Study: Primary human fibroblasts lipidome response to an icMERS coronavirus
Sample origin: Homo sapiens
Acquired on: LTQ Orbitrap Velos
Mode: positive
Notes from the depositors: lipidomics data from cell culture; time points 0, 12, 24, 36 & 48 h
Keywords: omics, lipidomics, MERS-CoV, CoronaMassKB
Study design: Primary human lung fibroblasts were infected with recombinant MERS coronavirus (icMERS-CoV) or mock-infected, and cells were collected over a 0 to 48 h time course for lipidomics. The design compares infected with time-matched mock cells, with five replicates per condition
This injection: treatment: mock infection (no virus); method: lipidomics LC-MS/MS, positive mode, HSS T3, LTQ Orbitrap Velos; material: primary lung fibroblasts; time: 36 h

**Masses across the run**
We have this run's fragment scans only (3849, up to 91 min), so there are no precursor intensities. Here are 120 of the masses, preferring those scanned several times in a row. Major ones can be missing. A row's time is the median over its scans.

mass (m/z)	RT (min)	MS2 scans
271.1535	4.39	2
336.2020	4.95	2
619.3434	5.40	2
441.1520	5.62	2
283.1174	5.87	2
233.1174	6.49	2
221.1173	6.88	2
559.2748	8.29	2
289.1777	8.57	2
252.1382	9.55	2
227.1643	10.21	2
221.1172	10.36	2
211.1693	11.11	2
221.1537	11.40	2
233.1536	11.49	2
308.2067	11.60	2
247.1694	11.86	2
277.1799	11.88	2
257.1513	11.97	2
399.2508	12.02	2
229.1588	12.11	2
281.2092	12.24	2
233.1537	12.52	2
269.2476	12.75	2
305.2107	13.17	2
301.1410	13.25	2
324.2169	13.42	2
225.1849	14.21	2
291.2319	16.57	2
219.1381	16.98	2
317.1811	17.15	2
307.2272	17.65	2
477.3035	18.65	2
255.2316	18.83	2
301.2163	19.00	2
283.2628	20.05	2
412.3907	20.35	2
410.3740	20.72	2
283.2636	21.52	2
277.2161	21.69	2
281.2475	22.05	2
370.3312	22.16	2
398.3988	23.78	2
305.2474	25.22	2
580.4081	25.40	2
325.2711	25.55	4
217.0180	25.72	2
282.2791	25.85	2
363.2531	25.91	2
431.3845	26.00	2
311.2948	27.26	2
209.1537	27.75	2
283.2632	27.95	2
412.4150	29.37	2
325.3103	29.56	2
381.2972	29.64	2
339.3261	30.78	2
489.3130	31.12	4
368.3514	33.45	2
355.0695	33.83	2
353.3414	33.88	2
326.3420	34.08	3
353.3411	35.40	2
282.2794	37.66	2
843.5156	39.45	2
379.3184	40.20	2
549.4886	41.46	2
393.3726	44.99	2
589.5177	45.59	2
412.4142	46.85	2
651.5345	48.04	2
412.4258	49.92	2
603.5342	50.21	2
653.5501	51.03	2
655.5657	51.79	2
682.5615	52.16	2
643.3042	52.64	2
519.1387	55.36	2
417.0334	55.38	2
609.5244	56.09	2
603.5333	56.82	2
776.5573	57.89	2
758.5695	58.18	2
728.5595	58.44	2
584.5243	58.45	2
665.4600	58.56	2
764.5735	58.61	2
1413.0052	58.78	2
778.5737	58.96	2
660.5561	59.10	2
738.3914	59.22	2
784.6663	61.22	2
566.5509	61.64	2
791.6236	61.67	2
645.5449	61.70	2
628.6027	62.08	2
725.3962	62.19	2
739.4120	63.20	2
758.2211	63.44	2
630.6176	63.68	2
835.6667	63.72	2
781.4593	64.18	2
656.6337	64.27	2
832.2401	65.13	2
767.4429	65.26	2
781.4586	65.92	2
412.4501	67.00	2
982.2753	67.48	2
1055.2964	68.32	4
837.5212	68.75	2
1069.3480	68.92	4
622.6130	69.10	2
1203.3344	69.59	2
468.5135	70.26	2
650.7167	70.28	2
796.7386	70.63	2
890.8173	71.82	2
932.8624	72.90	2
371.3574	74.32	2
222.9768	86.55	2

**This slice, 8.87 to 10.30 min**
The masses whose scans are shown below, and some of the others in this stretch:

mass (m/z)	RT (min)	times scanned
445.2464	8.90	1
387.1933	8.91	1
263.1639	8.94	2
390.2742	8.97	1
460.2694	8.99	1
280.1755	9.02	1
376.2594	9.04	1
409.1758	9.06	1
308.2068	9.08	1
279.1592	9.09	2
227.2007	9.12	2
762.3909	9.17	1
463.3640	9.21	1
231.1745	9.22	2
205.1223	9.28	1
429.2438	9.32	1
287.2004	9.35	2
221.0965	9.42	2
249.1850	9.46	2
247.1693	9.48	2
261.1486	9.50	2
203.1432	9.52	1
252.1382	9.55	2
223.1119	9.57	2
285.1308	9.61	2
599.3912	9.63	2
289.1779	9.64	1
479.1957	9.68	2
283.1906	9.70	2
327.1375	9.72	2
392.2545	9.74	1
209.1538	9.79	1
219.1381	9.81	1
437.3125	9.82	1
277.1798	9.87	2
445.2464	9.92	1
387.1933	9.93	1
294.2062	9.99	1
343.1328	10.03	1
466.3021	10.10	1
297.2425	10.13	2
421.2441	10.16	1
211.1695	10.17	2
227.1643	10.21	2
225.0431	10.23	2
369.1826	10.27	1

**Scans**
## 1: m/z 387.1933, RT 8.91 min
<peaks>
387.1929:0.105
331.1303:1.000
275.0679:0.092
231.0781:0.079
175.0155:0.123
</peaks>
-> Precursor loses C4H8 to 331.1303. Formula candidates: C19H32O6P+, score 0.38. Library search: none.

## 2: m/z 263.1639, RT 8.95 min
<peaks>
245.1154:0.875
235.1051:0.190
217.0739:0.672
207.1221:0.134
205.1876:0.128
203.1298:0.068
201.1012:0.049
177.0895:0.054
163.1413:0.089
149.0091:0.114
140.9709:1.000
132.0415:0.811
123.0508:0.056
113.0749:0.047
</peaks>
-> Composition C16H23O3+; not identified further. This scan alone may not settle the call. Much of the strong signal is not assigned to this ion.

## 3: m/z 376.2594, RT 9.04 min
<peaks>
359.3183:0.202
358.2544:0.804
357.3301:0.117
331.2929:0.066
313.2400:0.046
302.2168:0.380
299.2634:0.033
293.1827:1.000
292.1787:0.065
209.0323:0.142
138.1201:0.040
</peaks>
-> Ion formula probably C21H34N3O3+. This ion alone may not settle the call.

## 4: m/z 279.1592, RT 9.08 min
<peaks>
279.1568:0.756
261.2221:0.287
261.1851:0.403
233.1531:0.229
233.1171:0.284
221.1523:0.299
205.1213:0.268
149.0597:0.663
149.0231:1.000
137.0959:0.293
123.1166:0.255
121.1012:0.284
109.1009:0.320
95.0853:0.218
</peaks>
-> C16H23O4+; most likely C16H22O4 as [M+H]+. No structure assigned. Confidence 0.92. Class: Benzene and substituted derivatives.
Structure candidates for C16H22O4 [M+H]+, most likely first: Dibutyl terephthalate, CCCCOC(=O)c1ccc(C(=O)OCCCC)cc1 0.07; Dibutyl phthalate, CCCCOC(=O)c1ccccc1C(=O)OCCCC 0.03; something else 0.90
Peaks: m/z 279.1568 C16H23O4+ precursor; m/z 233.1531 C15H21O2+ (loss of CH2O2); m/z 233.1171 C14H17O3+ (loss of C2H6O); m/z 205.1213 C13H17O2+ (loss of C3H6O2); m/z 149.0597 C9H9O2+; m/z 149.0231 C8H5O3+; m/z 137.0959 C9H13O+; m/z 123.1166 C9H15+; m/z 121.1012 C9H13+; m/z 109.1009 C8H13+; m/z 95.0853 C7H11+

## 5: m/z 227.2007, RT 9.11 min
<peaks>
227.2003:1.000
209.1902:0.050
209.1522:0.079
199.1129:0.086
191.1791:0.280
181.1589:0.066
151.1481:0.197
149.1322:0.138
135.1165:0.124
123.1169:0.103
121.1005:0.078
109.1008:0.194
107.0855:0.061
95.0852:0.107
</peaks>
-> Composition C14H27O2+; not identified further. Confidence 1.00.
Peaks: m/z 227.2003 C14H27O2+ precursor; m/z 209.1902 C14H25O+ (loss of H2O); m/z 191.1791 C14H23+ (loss of 2 H2O); m/z 181.1589 C12H21O+ (loss of C2H6O); m/z 151.1481 C11H19+ (loss of C3H8O2); m/z 149.1322 C11H17+; m/z 123.1169 C9H15+; m/z 121.1005 C9H13+; m/z 109.1008 C8H13+; m/z 107.0855 C8H11+; m/z 95.0852 C7H11+

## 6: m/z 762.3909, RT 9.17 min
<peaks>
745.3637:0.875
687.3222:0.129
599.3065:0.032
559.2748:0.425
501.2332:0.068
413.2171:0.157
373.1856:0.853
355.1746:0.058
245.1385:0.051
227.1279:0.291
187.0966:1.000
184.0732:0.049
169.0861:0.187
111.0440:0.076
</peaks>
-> Composition C36H60NO16+; not identified further. Confidence 0.97.
Peaks: m/z 745.3637 C36H57O16+ (loss of NH3); m/z 687.3222 C33H51O15+ (loss of C3H9NO); m/z 559.2748 C27H43O12+; m/z 501.2332 C24H37O11+; m/z 413.2171 C21H33O8+; m/z 373.1856 C18H29O8+; m/z 355.1746 C18H27O7+; m/z 245.1385 C12H21O5+; m/z 227.1279 C12H19O4+; m/z 187.0966 C9H15O4+; m/z 169.0861 C9H13O3+; m/z 111.0440 C6H7O2+

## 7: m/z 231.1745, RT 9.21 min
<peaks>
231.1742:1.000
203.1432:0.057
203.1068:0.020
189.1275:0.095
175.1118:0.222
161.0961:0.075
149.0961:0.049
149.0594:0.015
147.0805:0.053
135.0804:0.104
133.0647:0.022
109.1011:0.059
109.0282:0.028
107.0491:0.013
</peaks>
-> Composition C16H23O+; not identified further. Confidence 0.99.
Peaks: m/z 231.1742 C16H23O+ precursor; m/z 203.1432 C14H19O+ (loss of C2H4); m/z 189.1275 C13H17O+ (loss of C3H6); m/z 175.1118 C12H15O+ (loss of C4H8); m/z 161.0961 C11H13O+ (loss of C5H10); m/z 149.0961 C10H13O+ (loss of C6H10); m/z 147.0805 C10H11O+ (loss of C6H12); m/z 135.0804 C9H11O+ (loss of C7H12); m/z 133.0647 C9H9O+ (loss of C7H14); m/z 109.1011 C8H13+; m/z 107.0491 C7H7O+

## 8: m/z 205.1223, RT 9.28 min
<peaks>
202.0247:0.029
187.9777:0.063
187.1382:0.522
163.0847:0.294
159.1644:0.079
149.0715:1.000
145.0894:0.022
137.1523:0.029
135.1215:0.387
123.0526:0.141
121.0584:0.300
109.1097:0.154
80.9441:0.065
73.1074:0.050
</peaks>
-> Composition C13H17O2+; not identified further. This scan alone may not settle the call. Much of the strong signal is not assigned to this ion.

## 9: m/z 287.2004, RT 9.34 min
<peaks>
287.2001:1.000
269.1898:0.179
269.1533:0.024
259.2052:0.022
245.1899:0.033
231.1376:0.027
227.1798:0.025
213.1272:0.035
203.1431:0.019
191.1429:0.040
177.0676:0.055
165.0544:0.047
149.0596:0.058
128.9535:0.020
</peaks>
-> C19H27O2+; most likely C19H26O2 as [M+H]+. No structure assigned. Confidence 0.89.
Peaks: m/z 287.2001 C19H27O2+ precursor; m/z 269.1898 C19H25O+ (loss of H2O); m/z 259.2052 C18H27O+ (loss of CO); m/z 245.1899 C17H25O+ (loss of C2H2O); m/z 231.1376 C15H19O2+ (loss of C4H8); m/z 227.1798 C17H23+ (loss of C2H4O2); m/z 213.1272 C15H17O+ (loss of C4H10O); m/z 203.1431 C14H19O+ (loss of C5H8O); m/z 191.1429 C13H19O+ (loss of C6H8O); m/z 149.0596 C9H9O2+

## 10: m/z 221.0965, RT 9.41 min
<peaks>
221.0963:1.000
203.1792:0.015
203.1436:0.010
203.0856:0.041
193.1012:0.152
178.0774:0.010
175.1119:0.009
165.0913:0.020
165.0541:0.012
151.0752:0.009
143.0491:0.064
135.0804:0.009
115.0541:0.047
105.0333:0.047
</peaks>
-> Composition C16H13O+; not identified further. Confidence 1.00.
Peaks: m/z 221.0963 C16H13O+ precursor; m/z 203.0856 C16H11+ (loss of H2O); m/z 193.1012 C15H13+ (loss of CO); m/z 143.0491 C10H7O+ (loss of C6H6); m/z 115.0541 C9H7+; m/z 105.0333 C7H5O+

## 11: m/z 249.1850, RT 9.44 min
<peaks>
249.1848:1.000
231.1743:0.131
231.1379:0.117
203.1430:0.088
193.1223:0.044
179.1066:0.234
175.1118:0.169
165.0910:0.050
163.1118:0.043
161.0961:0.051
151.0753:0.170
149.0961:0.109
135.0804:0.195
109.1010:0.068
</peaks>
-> Composition C16H25O2+; not identified further. Confidence 1.00.
Peaks: m/z 249.1848 C16H25O2+ precursor; m/z 231.1743 C16H23O+ (loss of H2O); m/z 203.1430 C14H19O+ (loss of C2H6O); m/z 193.1223 C12H17O2+ (loss of C4H8); m/z 179.1066 C11H15O2+ (loss of C5H10); m/z 175.1118 C12H15O+ (loss of C4H10O); m/z 165.0910 C10H13O2+ (loss of C6H12); m/z 163.1118 C11H15O+ (loss of C5H10O); m/z 161.0961 C11H13O+ (loss of C5H12O); m/z 151.0753 C9H11O2+ (loss of C7H14); m/z 149.0961 C10H13O+; m/z 135.0804 C9H11O+; m/z 109.1010 C8H13+

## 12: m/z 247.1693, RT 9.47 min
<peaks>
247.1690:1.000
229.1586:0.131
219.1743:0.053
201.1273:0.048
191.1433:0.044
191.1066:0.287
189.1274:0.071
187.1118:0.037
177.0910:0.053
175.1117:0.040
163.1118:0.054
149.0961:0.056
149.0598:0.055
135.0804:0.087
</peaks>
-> Composition C16H23O2+; not identified further. Confidence 1.00.
Peaks: m/z 247.1690 C16H23O2+ precursor; m/z 229.1586 C16H21O+ (loss of H2O); m/z 219.1743 C15H23O+ (loss of CO); m/z 201.1273 C14H17O+ (loss of C2H6O); m/z 191.1433 C13H19O+ (loss of C3H4O); m/z 191.1066 C12H15O2+ (loss of C4H8); m/z 189.1274 C13H17O+ (loss of C3H6O); m/z 187.1118 C13H15O+ (loss of C3H8O); m/z 177.0910 C11H13O2+ (loss of C5H10); m/z 175.1117 C12H15O+ (loss of C4H8O); m/z 163.1118 C11H15O+ (loss of C5H8O); m/z 149.0961 C10H13O+ (loss of C6H10O); m/z 149.0598 C9H9O2+ (loss of C7H14); m/z 135.0804 C9H11O+

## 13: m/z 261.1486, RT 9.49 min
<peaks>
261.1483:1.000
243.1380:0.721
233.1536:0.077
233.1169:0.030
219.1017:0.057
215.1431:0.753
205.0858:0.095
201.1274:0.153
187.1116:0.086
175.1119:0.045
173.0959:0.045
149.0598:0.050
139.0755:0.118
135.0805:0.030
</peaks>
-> C16H21O3+; most likely C16H20O3 as [M+H]+. No structure assigned. Confidence 0.86.
Peaks: m/z 261.1483 C16H21O3+ precursor; m/z 243.1380 C16H19O2+ (loss of H2O); m/z 233.1536 C15H21O2+ (loss of CO); m/z 219.1017 C13H15O3+ (loss of C3H6); m/z 215.1431 C15H19O+ (loss of CH2O2); m/z 205.0858 C12H13O3+ (loss of C4H8); m/z 201.1274 C14H17O+ (loss of C2H4O2); m/z 187.1116 C13H15O+ (loss of C3H6O2); m/z 175.1119 C12H15O+ (loss of C4H6O2); m/z 173.0959 C12H13O+ (loss of C4H8O2); m/z 149.0598 C9H9O2+; m/z 139.0755 C8H11O2+; m/z 135.0805 C9H11O+

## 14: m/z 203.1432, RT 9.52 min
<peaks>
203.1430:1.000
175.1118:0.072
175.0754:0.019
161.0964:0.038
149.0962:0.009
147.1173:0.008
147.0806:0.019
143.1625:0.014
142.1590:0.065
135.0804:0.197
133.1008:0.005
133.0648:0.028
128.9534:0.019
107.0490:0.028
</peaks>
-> Composition C14H19O+; not identified further. Confidence 0.99.
Peaks: m/z 203.1430 C14H19O+ precursor; m/z 175.1118 C12H15O+ (loss of C2H4); m/z 161.0964 C11H13O+ (loss of C3H6); m/z 149.0962 C10H13O+ (loss of C4H6); m/z 147.0806 C10H11O+ (loss of C4H8); m/z 135.0804 C9H11O+ (loss of C5H8); m/z 133.0648 C9H9O+ (loss of C5H10); m/z 107.0490 C7H7O+ (loss of C7H12)

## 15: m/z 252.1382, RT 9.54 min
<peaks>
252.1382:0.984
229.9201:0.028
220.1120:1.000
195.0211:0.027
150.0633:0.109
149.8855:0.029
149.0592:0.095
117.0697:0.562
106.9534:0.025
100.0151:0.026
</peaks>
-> Composition C17H18NO+; not identified further. Confidence 0.99.
Peaks: m/z 252.1382 C17H18NO+ precursor; m/z 220.1120 C16H14N+ (loss of CH4O); m/z 117.0697 C9H9+

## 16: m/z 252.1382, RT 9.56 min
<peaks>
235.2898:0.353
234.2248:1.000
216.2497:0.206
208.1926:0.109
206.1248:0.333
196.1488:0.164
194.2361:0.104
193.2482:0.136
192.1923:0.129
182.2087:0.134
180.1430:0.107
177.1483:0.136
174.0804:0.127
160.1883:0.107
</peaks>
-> Composition C17H18NO+; not identified further. This scan alone may not settle the call. Much of the strong signal is not assigned to this ion.

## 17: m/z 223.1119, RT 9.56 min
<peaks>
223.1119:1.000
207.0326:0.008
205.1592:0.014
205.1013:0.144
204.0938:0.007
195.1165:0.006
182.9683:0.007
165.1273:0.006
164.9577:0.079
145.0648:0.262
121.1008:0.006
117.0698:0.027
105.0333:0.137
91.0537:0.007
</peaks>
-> C16H15O+; most likely C16H14O as [M+H]+. No structure assigned. Confidence 0.92.
Structure candidates for C16H14O [M+H]+, most likely first: Dypnone, CC(=CC(=O)c1ccccc1)c1ccccc1 0.27; 2-methyl-1,3-diphenylprop-2-en-1-one, CC(=Cc1ccccc1)C(=O)c1ccccc1 0.04; something else 0.69
Peaks: m/z 223.1119 C16H15O+ precursor; m/z 205.1013 C16H13+ (loss of H2O); m/z 145.0648 C10H9O+ (loss of C6H6); m/z 117.0698 C9H9+; m/z 105.0333 C7H5O+

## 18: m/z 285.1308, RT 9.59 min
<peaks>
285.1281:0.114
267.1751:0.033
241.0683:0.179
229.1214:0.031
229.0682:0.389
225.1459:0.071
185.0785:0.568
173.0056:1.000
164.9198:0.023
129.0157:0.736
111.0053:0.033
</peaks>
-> C12H22NaO6+; most likely C12H22O6 as [M+Na]+. No structure assigned. Confidence 0.98.
Peaks: m/z 285.1281 C12H22NaO6+ precursor; m/z 241.0683 C9H14NaO6+ (loss of C3H8); m/z 229.0682 C8H14NaO6+ (loss of C4H8); m/z 185.0785 C7H14NaO4+; m/z 173.0056 C4H6NaO6+; m/z 129.0157 C3H6NaO4+

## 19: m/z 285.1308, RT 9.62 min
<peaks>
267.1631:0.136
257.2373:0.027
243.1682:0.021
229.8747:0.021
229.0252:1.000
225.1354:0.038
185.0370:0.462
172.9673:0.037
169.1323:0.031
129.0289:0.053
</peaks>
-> Composition C12H22NaO6+; not identified further. This scan alone may not settle the call. Much of the strong signal is not assigned to this ion.

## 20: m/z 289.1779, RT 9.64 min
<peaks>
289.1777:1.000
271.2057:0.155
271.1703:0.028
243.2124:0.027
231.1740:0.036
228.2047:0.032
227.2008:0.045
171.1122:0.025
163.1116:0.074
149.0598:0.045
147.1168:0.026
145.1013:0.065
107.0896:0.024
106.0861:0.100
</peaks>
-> By mass alone: 163.1116 C11H15O+, 147.1168 C11H15+. Formula: undetermined. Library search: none.

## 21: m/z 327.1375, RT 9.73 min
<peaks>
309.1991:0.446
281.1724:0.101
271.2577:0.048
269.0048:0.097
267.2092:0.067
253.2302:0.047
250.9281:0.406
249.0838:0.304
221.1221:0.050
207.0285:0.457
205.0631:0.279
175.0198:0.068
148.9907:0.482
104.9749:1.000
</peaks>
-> Ion formula probably C23H19O2+. This scan alone may not settle the call. Much of the strong signal is not assigned to this ion.

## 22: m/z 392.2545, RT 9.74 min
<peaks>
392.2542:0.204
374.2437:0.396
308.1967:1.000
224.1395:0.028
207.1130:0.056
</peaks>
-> C21H34N3O4+; most likely C21H33N3O4 as [M+H]+. No structure assigned. Confidence 0.99. Class: Benzene and substituted derivatives.
Structure candidates for C21H33N3O4 [M+H]+, most likely first: CC(C)(C)C(=O)Nc1cc(NC(=O)C(C)(C)C)c(O)c(NC(=O)C(C)(C)C)c1 (in silico) 0.04; CC(C)CC(=O)Nc1cc(NC(=O)CC(C)C)c(O)c(NC(=O)CC(C)C)c1 (in silico) 0.04; CCCCC(=O)Nc1cc(NC(=O)CCCC)c(O)c(NC(=O)CCCC)c1 (in silico) 0.03; something else 0.89
Peaks: m/z 392.2542 C21H34N3O4+ precursor; m/z 374.2437 C21H32N3O3+ (loss of H2O); m/z 308.1967 C16H26N3O3+ (loss of C5H8O); m/z 207.1130 C11H15N2O2+

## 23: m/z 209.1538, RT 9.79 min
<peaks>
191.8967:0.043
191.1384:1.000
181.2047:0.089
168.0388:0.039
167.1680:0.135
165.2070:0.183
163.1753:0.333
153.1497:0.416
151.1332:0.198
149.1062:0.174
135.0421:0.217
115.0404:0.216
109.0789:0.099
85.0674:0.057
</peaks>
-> Composition C13H21O2+; not identified further. This scan alone may not settle the call. Much of the strong signal is not assigned to this ion.

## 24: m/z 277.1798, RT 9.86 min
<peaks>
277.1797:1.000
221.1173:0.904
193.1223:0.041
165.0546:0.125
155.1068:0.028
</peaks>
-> Composition C17H25O3+; not identified further. Confidence 1.00.
Peaks: m/z 277.1797 C17H25O3+ precursor; m/z 221.1173 C13H17O3+ (loss of C4H8); m/z 193.1223 C12H17O2+ (loss of C5H8O); m/z 165.0546 C9H9O3+

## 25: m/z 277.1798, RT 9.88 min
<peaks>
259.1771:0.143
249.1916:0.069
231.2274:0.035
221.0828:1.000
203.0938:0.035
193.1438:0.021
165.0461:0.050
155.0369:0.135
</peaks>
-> Ion formula probably C17H25O3+. This ion alone may not settle the call. Much of the strong signal is not assigned to this ion.

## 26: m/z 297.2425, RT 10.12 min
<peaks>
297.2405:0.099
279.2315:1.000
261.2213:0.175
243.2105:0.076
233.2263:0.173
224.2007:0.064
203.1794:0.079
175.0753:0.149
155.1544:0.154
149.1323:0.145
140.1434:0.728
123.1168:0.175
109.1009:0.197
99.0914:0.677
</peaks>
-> Composition C18H33O3+; not identified further. Confidence 0.99.
Peaks: m/z 297.2405 C18H33O3+ precursor; m/z 279.2315 C18H31O2+ (loss of H2O); m/z 261.2213 C18H29O+ (loss of 2 H2O); m/z 243.2105 C18H27+ (loss of 3 H2O); m/z 233.2263 C17H29+ (loss of CH2O2 + H2O); m/z 203.1794 C15H23+; m/z 149.1323 C11H17+; m/z 123.1168 C9H15+; m/z 109.1009 C8H13+

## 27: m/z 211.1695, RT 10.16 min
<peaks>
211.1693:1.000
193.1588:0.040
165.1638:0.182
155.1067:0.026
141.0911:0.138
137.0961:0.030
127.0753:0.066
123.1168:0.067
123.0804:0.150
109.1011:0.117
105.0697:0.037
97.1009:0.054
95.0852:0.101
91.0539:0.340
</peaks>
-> C13H23O2+; most likely C13H22O2 as [M+H]+. No structure assigned. Confidence 0.97.
Structure candidates for C13H22O2 [M+H]+, most likely first: 2-heptyl-3,4-dimethyl-2H-furan-5-one, CCCCCCCC1OC(=O)C(C)=C1C 0.18; 5-methyl-3-(5-methylheptyl)furan-2(5H)-one, CCC(C)CCCCC1=CC(C)OC1=O 0.07; something else 0.75
Peaks: m/z 211.1693 C13H23O2+ precursor; m/z 193.1588 C13H21O+ (loss of H2O); m/z 165.1638 C12H21+ (loss of CH2O2); m/z 155.1067 C9H15O2+ (loss of C4H8); m/z 141.0911 C8H13O2+ (loss of C5H10); m/z 137.0961 C9H13O+ (loss of C4H10O); m/z 127.0753 C7H11O2+ (loss of C6H12); m/z 123.1168 C9H15+ (loss of C4H8O2); m/z 123.0804 C8H11O+ (loss of C5H12O); m/z 109.1011 C8H13+; m/z 105.0697 C8H9+; m/z 97.1009 C7H13+; m/z 95.0852 C7H11+; m/z 91.0539 C7H7+

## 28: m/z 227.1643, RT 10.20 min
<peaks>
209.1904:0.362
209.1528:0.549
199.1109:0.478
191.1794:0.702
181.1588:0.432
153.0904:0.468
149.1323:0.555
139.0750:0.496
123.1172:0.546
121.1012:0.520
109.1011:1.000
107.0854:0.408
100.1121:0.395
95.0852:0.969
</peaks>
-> C13H23O3+; most likely C13H22O3 as [M+H]+. No structure assigned. Confidence 0.92.
Peaks: m/z 209.1528 C13H21O2+ (loss of H2O); m/z 181.1588 C12H21O+ (loss of CH2O2); m/z 153.0904 C9H13O2+ (loss of C4H10O); m/z 149.1323 C11H17+ (loss of C2H6O3); m/z 139.0750 C8H11O2+ (loss of C5H12O); m/z 123.1172 C9H15+; m/z 121.1012 C9H13+; m/z 109.1011 C8H13+; m/z 107.0854 C8H11+; m/z 95.0852 C7H11+

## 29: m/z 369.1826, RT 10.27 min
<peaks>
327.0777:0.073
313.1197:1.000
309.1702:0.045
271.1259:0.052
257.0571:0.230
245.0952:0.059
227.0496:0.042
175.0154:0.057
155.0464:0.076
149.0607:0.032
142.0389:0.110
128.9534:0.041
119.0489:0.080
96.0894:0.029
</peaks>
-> Ion formula probably C21H25N2O4+.

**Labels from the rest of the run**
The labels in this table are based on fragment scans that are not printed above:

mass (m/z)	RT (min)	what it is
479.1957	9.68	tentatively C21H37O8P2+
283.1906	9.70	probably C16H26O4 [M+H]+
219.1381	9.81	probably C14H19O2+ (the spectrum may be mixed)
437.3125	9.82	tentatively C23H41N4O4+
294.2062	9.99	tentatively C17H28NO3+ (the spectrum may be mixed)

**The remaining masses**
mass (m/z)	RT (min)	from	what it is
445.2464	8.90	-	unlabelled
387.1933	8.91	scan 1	unlabelled
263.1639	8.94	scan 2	probably C16H23O3+ (the spectrum may be mixed)
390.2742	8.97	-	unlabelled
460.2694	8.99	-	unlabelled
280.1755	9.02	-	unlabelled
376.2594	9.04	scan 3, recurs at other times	tentatively C21H34N3O3+ (perhaps background, or a peak's tail)
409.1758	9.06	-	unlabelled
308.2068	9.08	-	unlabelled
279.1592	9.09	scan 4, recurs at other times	probably C16H22O4 [M+H]+ (perhaps background, or a peak's tail)
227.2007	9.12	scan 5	C14H27O2+
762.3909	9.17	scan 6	C36H60NO16+
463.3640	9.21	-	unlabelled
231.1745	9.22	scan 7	C16H23O+
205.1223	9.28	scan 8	probably C13H17O2+ (the spectrum may be mixed)
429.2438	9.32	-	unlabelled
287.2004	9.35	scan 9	probably C19H26O2 [M+H]+
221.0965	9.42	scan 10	C16H13O+
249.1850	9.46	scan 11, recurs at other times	C16H25O2+ (perhaps background, or a peak's tail)
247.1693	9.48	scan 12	C16H23O2+
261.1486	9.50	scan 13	probably C16H20O3 [M+H]+
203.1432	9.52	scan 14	C14H19O+
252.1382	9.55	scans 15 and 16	C17H18NO+
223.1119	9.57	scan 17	probably C16H14O [M+H]+
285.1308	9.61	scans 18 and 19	probably C12H22O6 [M+Na]+
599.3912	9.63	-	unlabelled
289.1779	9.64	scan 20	unlabelled
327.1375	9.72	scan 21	tentatively C23H19O2+ (the spectrum may be mixed)
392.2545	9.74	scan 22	probably C21H33N3O4 [M+H]+
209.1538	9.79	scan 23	probably C13H21O2+ (the spectrum may be mixed)
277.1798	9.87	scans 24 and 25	C17H25O3+
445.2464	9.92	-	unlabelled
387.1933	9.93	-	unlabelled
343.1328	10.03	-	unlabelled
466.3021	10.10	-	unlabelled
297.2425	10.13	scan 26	C18H33O3+
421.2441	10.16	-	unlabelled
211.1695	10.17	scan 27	probably C13H22O2 [M+H]+
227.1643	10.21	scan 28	probably C13H22O3 [M+H]+
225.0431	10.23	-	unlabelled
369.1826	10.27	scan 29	tentatively C21H25N2O4+